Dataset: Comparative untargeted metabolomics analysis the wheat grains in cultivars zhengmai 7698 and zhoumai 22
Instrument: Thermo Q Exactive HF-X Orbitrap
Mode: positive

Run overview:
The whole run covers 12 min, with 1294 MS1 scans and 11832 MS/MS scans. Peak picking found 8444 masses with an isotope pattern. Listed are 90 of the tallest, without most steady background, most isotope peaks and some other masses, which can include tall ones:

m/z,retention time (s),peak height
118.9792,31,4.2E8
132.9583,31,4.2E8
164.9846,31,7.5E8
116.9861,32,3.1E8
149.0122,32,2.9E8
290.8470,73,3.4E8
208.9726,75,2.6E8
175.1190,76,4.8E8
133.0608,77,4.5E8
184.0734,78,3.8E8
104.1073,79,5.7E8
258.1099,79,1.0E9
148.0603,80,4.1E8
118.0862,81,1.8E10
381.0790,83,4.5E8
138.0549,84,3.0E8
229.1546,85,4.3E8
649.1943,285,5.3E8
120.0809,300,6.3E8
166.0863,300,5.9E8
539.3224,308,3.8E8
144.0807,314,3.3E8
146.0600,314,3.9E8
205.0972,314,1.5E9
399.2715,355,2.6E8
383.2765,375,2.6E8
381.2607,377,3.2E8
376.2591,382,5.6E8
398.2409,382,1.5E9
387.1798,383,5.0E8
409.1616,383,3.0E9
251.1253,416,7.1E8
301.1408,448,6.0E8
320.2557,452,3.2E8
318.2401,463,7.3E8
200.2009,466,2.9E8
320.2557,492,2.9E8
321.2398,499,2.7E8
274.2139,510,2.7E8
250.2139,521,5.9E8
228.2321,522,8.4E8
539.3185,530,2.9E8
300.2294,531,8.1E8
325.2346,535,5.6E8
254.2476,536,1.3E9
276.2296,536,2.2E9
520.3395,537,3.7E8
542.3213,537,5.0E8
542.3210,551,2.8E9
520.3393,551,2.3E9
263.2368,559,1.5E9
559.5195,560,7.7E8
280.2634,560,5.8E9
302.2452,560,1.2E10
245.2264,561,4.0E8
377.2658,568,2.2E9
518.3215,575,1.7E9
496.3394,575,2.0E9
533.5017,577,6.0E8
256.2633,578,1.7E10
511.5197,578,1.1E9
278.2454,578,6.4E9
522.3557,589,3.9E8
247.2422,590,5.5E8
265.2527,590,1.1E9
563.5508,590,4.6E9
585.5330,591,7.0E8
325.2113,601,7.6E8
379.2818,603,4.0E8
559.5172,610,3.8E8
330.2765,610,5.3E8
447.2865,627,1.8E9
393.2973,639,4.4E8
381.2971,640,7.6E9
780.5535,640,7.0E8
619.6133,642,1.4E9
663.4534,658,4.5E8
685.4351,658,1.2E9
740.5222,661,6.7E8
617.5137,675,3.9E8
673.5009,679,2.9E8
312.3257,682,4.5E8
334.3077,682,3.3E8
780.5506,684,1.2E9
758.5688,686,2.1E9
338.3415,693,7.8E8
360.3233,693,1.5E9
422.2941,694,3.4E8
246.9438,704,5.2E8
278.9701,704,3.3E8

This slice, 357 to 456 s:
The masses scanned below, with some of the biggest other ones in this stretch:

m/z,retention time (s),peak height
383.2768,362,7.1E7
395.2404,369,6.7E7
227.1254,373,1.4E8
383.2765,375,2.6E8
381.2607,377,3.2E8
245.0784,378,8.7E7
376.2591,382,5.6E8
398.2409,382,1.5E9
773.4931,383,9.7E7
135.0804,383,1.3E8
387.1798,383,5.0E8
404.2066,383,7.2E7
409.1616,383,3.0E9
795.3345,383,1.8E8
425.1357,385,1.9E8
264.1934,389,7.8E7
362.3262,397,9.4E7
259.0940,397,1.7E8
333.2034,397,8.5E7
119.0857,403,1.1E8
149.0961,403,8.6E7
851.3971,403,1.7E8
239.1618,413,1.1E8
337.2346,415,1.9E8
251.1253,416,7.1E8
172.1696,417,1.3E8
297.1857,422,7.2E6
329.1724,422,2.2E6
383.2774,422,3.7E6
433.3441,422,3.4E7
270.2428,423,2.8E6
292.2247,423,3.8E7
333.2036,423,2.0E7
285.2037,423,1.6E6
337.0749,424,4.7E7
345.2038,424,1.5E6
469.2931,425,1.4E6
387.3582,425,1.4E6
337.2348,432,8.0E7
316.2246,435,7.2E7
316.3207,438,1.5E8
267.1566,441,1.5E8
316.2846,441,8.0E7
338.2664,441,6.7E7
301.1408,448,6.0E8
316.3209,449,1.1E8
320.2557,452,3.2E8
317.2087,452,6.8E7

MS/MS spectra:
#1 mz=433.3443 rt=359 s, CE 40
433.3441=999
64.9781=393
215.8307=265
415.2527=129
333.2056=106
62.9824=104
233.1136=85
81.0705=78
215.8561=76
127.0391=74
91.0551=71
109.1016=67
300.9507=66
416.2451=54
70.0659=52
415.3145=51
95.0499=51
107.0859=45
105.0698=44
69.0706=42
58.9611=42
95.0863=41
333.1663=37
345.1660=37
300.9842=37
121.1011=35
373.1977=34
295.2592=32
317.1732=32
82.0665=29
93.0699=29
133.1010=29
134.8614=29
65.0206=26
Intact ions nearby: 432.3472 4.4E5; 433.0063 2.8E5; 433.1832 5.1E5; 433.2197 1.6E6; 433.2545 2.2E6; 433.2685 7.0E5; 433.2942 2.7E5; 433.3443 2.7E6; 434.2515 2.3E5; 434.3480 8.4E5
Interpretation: Small ions: 133.1010 C10H13+, 127.0391 C6H7O3+, 121.1011 C9H13+, 109.1016 C8H13+, 107.0859 C8H11+, 105.0698 C8H9+, 95.0863 C7H11+, 95.0499 C6H7O+, 93.0699 C7H9+, 91.0551 C7H7+, 81.0705 C6H9+, 70.0659 C4H8N+, 69.0706 C5H9+. Possible markers: 91.0551 (benzyl or tropylium). No confident formula. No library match. The spectrum may be mixed.

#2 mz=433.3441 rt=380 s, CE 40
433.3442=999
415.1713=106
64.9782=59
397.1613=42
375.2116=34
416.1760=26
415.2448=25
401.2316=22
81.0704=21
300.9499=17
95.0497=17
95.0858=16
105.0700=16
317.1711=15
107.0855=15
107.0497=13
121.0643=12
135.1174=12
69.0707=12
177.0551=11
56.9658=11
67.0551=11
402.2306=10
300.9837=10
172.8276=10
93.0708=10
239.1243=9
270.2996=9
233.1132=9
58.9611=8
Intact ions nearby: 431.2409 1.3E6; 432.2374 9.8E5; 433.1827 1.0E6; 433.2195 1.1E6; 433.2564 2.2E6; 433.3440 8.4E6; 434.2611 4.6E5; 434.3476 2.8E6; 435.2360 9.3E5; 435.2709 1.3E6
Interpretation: Ion formula probably C29H46NaO+. This ion alone may not settle the call.

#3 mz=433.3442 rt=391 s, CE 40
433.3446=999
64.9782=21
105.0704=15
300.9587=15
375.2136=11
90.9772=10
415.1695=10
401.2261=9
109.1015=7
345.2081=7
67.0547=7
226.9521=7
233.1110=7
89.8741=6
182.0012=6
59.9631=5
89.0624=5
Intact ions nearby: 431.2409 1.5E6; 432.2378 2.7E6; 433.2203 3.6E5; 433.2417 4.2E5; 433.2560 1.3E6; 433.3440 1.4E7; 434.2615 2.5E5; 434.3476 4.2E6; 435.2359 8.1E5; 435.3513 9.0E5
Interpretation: Ion formula probably C29H46NaO+. This ion alone may not settle the call.

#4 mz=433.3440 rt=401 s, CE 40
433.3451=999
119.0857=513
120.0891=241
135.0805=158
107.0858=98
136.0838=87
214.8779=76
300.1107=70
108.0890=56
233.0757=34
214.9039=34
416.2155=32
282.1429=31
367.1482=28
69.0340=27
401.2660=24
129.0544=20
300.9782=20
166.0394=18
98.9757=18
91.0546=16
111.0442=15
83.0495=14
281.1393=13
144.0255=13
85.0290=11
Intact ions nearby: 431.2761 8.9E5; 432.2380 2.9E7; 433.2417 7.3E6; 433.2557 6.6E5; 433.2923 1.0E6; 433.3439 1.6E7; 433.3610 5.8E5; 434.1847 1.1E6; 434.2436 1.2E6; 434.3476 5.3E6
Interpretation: Ion formula probably C29H46NaO+. Estimated probability 0.69. Class: Steroids and steroid derivatives. This ion alone may not settle the call.
Peak assignments:
- 69.0340 = C4H5O+
- 107.0858 = C8H11+
- 119.0857 = C9H11+
- 135.0805 = C9H11O+
- 433.3451 = C29H46NaO+ (precursor)

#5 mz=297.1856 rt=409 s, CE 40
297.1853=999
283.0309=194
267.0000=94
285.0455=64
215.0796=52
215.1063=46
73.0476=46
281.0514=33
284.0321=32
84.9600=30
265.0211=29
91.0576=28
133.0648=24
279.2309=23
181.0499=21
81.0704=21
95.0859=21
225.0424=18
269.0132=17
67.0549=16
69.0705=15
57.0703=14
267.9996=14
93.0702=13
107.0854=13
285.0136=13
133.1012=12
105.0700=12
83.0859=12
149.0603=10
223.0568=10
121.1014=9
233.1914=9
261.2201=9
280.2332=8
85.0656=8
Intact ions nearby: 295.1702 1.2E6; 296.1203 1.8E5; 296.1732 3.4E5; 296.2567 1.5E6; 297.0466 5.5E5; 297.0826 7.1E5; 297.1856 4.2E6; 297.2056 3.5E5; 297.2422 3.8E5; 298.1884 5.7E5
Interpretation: Ion formula probably C20H25O2+. The call may need more than this one scan.

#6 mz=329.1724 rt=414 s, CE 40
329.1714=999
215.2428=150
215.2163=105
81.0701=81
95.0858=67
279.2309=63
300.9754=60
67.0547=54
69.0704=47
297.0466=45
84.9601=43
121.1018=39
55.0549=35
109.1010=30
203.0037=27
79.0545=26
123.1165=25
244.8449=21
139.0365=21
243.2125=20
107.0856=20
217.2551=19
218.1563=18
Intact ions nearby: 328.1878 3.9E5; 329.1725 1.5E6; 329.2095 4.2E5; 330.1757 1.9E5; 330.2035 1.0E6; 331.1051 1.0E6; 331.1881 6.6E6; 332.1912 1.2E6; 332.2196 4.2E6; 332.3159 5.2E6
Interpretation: Small ions: 121.1018 C9H13+, 109.1010 C8H13+, 107.0856 C8H11+, 95.0858 C7H11+, 81.0701 C6H9+, 79.0545 C6H7+, 69.0704 C5H9+, 67.0547 C5H7+, 55.0549 C4H7+. No confident formula. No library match.

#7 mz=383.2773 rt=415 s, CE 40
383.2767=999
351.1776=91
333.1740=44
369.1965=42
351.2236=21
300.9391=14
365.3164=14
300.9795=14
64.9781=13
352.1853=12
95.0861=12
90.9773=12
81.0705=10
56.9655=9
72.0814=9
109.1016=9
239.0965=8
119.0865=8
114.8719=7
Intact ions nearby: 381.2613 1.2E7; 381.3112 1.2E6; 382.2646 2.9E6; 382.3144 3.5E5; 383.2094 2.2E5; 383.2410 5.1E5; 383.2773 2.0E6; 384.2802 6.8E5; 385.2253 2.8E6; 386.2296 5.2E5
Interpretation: Small ions: 119.0865 C9H11+, 109.1016 C8H13+, 95.0861 C7H11+, 81.0705 C6H9+, 72.0814 C4H10N+. No confident formula. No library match.

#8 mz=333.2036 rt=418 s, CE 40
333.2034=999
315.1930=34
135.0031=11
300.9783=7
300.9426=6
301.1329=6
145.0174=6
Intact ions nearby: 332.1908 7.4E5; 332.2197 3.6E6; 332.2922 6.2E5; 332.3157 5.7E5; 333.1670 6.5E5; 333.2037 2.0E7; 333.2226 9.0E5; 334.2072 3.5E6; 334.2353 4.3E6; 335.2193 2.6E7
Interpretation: Ion formula probably C18H30NaO4+.

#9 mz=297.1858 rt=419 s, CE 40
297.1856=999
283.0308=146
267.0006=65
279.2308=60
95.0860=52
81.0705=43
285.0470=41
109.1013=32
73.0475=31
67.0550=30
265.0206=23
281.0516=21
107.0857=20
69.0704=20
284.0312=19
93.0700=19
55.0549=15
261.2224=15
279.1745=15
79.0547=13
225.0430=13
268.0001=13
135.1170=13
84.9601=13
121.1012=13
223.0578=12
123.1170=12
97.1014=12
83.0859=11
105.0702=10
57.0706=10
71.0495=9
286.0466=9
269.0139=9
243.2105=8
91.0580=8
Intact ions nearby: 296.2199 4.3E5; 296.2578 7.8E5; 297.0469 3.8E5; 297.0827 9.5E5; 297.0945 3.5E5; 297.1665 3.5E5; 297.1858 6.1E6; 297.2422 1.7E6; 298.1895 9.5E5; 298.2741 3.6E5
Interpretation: Likely magnesium adduct ion: MgC14H29N2OS+. A better scan would help confirm this. Estimated probability 0.93.

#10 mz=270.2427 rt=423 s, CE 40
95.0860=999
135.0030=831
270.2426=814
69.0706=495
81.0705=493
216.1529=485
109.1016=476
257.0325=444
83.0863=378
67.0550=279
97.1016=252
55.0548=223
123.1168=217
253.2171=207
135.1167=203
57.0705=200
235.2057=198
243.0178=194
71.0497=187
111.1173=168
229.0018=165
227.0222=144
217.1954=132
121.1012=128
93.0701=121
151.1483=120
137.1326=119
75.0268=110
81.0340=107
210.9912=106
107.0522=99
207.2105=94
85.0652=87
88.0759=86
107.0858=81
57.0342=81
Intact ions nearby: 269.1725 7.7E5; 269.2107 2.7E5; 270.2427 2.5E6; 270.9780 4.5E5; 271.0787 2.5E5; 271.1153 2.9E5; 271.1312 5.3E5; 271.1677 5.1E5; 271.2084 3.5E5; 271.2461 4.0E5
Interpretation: The ion is C16H32NO2+. Estimated probability 0.98.
Peak assignments:
- 55.0548 = C4H7+
- 57.0342 = C3H5O+
- 57.0705 = C4H9+
- 67.0550 = C5H7+
- 69.0706 = C5H9+
- 71.0497 = C4H7O+
- 81.0340 = C5H5O+
- 81.0705 = C6H9+
- 83.0863 = C6H11+
- 85.0652 = C5H9O+
- 88.0759 = C4H10NO+
- 93.0701 = C7H9+
- 95.0860 = C7H11+
- 97.1016 = C7H13+
- 107.0858 = C8H11+
- 109.1016 = C8H13+
- 111.1173 = C8H15+
- 121.1012 = C9H13+
- 123.1168 = C9H15+
- 135.1167 = C10H15+
- 137.1326 = C10H17+
- 151.1483 = C11H19+
- 207.2105 = C15H27+ (CH5NO2 lost)
- 217.1954 = C16H25+ (2 H2O + NH3 lost)
- 235.2057 = C16H27O+ (H2O + NH3 lost)
- 253.2171 = C16H29O2+ (NH3 lost)
- 270.2426 = C16H32NO2+ (precursor)

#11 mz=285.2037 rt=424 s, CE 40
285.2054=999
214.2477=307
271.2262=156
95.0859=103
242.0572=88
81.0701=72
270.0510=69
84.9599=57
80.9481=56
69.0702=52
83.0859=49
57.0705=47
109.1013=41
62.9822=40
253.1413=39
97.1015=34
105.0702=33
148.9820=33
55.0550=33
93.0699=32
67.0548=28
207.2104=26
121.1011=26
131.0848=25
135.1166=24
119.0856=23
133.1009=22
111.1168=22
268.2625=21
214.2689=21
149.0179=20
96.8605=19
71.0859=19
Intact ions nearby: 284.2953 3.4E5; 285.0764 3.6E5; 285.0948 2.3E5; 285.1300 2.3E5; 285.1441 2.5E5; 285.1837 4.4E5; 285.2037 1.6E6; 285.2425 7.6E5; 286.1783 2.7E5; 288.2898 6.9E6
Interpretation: Small ions: 83.0859 C6H11+, 81.0701 C6H9+, 71.0859 C5H11+, 69.0702 C5H9+, 67.0548 C5H7+, 57.0705 C4H9+, 55.0550 C4H7+. No confident formula. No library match. The spectrum may be mixed.

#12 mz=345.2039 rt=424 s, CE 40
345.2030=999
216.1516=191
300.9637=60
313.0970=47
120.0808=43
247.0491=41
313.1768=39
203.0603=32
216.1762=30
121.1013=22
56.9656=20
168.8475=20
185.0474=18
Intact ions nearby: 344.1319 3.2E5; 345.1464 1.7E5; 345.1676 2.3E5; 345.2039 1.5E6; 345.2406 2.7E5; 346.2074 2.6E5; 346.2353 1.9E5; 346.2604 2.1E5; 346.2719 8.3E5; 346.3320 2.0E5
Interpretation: Small ions: 121.1013 C9H13+, 120.0808 C8H10N+. Possible markers: 120.0808 (phenylalanine immonium). No confident formula. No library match.

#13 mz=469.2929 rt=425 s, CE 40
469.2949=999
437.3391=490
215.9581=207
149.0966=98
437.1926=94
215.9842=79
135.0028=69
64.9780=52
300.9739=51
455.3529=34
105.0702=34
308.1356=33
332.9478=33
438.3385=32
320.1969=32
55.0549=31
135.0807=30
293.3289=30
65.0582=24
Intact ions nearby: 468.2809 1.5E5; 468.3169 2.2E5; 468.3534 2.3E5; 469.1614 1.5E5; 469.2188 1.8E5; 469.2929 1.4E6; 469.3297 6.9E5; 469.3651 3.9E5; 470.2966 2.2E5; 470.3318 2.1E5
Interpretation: Small ions: 149.0966 C10H13O+, 135.0807 C9H11O+, 105.0702 C8H9+, 55.0549 C4H7+. No confident formula. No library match.

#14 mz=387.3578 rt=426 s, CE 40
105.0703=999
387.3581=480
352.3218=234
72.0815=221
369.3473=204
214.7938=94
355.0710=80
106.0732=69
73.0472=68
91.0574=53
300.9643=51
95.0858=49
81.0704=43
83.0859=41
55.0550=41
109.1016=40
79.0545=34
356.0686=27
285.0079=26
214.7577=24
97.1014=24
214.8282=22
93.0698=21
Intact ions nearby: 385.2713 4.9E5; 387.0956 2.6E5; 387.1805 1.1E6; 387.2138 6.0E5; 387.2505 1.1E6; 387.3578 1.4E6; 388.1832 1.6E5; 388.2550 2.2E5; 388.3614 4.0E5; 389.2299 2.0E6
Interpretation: Likely formula C22H46N2O3 ([M+H]+, ion C22H47N2O3+). Estimated probability 0.90.
Peak assignments:
- 55.0550 = C4H7+
- 72.0815 = C4H10N+
- 81.0704 = C6H9+
- 83.0859 = C6H11+
- 95.0858 = C7H11+
- 105.0703 = C8H9+
- 109.1016 = C8H13+
- 352.3218 = C22H42NO2+ (H2O + NH3 lost)
- 369.3473 = C22H45N2O2+ (H2O lost)
- 387.3581 = C22H47N2O3+ (precursor)

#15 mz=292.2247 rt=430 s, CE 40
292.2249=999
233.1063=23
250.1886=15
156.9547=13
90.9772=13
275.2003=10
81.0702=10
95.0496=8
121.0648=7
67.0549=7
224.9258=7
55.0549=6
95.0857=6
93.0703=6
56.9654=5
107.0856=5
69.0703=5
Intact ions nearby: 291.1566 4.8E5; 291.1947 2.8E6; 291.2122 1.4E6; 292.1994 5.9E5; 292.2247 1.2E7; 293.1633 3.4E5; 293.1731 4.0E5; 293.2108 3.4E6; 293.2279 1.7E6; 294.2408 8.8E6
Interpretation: The ion is C16H31NNaO2+. This ion alone may not settle the call.

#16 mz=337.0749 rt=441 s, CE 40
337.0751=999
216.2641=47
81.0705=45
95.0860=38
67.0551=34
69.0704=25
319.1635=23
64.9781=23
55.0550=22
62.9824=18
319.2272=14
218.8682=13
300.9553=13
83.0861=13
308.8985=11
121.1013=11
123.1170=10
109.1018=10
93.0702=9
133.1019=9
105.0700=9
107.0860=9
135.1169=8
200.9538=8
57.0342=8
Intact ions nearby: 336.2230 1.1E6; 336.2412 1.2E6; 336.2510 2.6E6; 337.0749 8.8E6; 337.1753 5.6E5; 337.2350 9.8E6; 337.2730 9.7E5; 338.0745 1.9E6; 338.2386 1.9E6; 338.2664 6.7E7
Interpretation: Small ions: 135.1169 C10H15+, 133.1019 C10H13+, 123.1170 C9H15+, 121.1013 C9H13+, 109.1018 C8H13+, 107.0860 C8H11+, 105.0700 C8H9+, 95.0860 C7H11+, 93.0702 C7H9+, 83.0861 C6H11+, 81.0705 C6H9+, 69.0704 C5H9+, 67.0551 C5H7+, 57.0342 C3H5O+, 55.0550 C4H7+. No confident formula. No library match. The spectrum may be mixed.

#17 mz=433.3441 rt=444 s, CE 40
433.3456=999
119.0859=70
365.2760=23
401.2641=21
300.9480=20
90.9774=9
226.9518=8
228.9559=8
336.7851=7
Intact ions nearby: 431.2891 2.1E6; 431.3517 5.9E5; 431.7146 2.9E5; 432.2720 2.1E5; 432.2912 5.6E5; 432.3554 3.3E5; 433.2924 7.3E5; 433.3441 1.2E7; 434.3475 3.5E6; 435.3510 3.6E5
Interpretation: The ion is C29H46NaO+. This ion alone may not settle the call.

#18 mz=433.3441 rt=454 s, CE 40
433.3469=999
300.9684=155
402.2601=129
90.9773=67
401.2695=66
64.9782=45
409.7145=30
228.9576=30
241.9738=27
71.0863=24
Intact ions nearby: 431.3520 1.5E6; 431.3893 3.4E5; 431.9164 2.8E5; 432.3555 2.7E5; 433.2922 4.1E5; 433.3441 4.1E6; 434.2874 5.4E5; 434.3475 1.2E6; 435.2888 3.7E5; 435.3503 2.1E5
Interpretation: Ion formula probably C29H46NaO+. This ion alone may not settle the call.

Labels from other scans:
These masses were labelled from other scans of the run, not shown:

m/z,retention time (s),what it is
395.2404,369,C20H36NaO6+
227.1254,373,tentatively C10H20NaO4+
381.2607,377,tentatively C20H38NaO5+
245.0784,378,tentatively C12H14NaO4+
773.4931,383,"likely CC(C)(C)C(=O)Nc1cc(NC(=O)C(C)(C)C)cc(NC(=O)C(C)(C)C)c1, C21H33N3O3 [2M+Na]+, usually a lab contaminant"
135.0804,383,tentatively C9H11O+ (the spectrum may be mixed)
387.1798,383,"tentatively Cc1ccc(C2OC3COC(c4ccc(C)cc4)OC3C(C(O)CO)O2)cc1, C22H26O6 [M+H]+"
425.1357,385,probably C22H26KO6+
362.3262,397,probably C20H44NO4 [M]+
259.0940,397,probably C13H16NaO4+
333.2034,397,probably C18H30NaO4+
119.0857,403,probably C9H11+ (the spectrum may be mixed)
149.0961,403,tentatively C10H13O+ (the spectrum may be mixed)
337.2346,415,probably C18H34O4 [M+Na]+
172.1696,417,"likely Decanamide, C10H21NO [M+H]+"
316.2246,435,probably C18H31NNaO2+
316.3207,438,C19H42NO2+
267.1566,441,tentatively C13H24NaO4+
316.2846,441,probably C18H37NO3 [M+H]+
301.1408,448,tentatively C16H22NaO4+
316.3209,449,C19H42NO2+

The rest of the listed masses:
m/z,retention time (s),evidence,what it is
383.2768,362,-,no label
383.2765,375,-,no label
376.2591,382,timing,"probably [M+H]+ of the molecule that gives 773.4931 (C21H33N3O3), usually a lab contaminant"
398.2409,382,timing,"probably [M+Na]+ of the molecule that gives 773.4931 (C21H33N3O3), usually a lab contaminant"
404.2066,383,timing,probably [M+NH4]+ of the molecule that gives 387.1798 (C22H26O6)
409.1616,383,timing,probably [M+Na]+ of the molecule that gives 387.1798 (C22H26O6)
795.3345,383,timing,probably [2M+Na]+ of the molecule that gives 387.1798 (C22H26O6)
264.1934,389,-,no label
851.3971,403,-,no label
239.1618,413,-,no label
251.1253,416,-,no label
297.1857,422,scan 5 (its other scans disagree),tentatively C20H25O2+
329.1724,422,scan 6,no label
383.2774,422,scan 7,no label
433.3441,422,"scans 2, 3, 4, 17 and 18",tentatively C29H46NaO+
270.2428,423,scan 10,C16H32NO2+
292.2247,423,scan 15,probably C16H31NNaO2+
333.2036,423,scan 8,tentatively C18H30NaO4+
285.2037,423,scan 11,no label
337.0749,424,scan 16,no label
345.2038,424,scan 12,no label
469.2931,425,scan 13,no label
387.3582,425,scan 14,probably C22H46N2O3 [M+H]+
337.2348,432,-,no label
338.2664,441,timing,probably [M+Na]+ of the molecule that gives 316.2846 (C18H37NO3)
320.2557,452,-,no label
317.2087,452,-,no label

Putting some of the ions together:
- At 383 s, 3 masses probably come from one molecule, likely CC(C)(C)C(=O)Nc1cc(NC(=O)C(C)(C)C)cc(NC(=O)C(C)(C)C)c1 (C21H33N3O3), usually a lab contaminant: 773.4931 [2M+Na]+, 376.2591 [M+H]+ and 398.2409 [M+Na]+.
- At 383 s, 4 masses probably come from one molecule, tentatively Cc1ccc(C2OC3COC(c4ccc(C)cc4)OC3C(C(O)CO)O2)cc1 (C22H26O6): 387.1798 [M+H]+, 409.1616 [M+Na]+, 404.2066 [M+NH4]+ and 795.3345 [2M+Na]+.
- At 441 s, 2 masses probably come from one molecule, C18H37NO3: 316.2846 [M+H]+ and 338.2664 [M+Na]+.